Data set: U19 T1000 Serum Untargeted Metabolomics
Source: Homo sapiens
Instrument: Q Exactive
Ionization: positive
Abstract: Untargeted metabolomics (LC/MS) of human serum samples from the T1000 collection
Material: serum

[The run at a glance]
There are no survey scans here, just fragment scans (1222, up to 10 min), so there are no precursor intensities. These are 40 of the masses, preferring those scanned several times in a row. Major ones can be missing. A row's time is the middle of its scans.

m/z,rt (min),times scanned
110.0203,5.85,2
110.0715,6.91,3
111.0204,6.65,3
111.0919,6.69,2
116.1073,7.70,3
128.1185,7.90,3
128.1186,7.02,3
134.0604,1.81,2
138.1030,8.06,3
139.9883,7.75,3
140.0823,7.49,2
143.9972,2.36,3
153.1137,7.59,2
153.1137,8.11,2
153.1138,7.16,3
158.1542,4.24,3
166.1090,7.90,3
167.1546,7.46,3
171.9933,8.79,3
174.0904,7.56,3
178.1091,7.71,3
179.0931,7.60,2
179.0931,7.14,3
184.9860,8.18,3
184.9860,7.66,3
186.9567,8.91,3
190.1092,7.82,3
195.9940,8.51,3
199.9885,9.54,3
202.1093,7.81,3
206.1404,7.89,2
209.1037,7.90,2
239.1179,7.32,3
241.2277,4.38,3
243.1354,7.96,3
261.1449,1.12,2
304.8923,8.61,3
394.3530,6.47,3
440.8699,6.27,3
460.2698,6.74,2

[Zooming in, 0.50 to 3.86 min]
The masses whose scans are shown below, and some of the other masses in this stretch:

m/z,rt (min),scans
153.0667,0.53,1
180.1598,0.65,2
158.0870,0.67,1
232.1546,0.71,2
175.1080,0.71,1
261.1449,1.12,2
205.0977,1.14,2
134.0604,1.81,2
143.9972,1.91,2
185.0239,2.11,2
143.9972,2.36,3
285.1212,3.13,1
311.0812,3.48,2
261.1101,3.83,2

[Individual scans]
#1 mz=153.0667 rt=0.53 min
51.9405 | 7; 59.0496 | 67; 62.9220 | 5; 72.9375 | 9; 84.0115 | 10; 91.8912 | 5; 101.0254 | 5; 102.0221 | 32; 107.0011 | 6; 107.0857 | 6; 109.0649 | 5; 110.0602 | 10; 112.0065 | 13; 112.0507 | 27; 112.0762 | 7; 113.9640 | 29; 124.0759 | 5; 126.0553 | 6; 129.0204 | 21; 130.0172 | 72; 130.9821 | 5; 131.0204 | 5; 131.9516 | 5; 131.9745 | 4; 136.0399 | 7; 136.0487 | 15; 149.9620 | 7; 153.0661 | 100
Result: C7H9N2O2+; most likely C7H8N2O2 as [M+H]+. No structure assigned.

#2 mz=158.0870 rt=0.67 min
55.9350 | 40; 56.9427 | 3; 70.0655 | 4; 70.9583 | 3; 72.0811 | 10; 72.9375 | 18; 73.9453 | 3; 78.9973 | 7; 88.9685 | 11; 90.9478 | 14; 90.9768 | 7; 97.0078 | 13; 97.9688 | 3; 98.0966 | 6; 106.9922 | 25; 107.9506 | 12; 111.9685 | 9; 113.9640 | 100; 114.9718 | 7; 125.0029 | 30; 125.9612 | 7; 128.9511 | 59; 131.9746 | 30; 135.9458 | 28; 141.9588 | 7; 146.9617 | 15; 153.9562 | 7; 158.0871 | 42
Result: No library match. No confident formula. By mass alone: 98.0966 C6H12N+.

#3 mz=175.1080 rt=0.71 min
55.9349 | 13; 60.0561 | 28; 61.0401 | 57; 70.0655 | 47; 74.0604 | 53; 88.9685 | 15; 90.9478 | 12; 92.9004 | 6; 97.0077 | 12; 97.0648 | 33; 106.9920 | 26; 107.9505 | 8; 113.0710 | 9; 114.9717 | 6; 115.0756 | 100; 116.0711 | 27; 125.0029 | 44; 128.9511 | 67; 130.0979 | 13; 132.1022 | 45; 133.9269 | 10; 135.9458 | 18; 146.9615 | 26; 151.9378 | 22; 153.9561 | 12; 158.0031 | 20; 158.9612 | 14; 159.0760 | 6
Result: C7H15N2O3+; most likely C7H14N2O3 as [M+H]+. No structure assigned.
Peak formulas, by exact mass:
70.0655 = C4H8N+
74.0604 = C3H8NO+
97.0648 = C6H9O+ (CH6N2O2 lost)
113.0710 = C5H9N2O+ (C2H6O2 lost)
115.0756 = C6H11O2+ (CH4N2O lost)
116.0711 = C5H10NO2+ (C2H5NO lost)
132.1022 = C6H14NO2+ (HNCO lost)
159.0760 = C6H11N2O3+ (CH4 lost)

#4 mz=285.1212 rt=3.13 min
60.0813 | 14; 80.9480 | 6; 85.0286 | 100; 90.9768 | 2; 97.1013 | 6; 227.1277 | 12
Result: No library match. No confident formula. By mass alone: 97.1013 C7H13+, 85.0286 C4H5O2+, 60.0813 C3H10N+. Possible markers: 85.0286 (the acylcarnitine marker).

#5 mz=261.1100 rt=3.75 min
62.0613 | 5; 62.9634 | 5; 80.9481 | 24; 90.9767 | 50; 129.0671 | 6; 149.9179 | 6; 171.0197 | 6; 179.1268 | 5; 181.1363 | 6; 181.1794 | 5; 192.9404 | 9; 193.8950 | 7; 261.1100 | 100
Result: The ion is C13H18NaO4+. This ion alone may not settle the call.

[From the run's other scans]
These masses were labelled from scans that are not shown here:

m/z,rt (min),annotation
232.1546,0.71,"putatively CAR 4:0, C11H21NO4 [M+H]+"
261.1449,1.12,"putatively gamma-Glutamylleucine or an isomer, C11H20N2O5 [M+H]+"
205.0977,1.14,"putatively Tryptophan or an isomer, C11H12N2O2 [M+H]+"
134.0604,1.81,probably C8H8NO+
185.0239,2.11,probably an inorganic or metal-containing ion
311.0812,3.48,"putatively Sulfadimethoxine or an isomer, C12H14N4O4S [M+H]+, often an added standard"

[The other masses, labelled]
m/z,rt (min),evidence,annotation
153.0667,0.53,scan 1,probably C7H8N2O2 [M+H]+
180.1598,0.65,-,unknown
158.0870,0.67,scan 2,unknown
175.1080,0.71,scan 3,probably C7H14N2O3 [M+H]+
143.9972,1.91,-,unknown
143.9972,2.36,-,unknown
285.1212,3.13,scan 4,unknown
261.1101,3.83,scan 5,probably C13H18NaO4+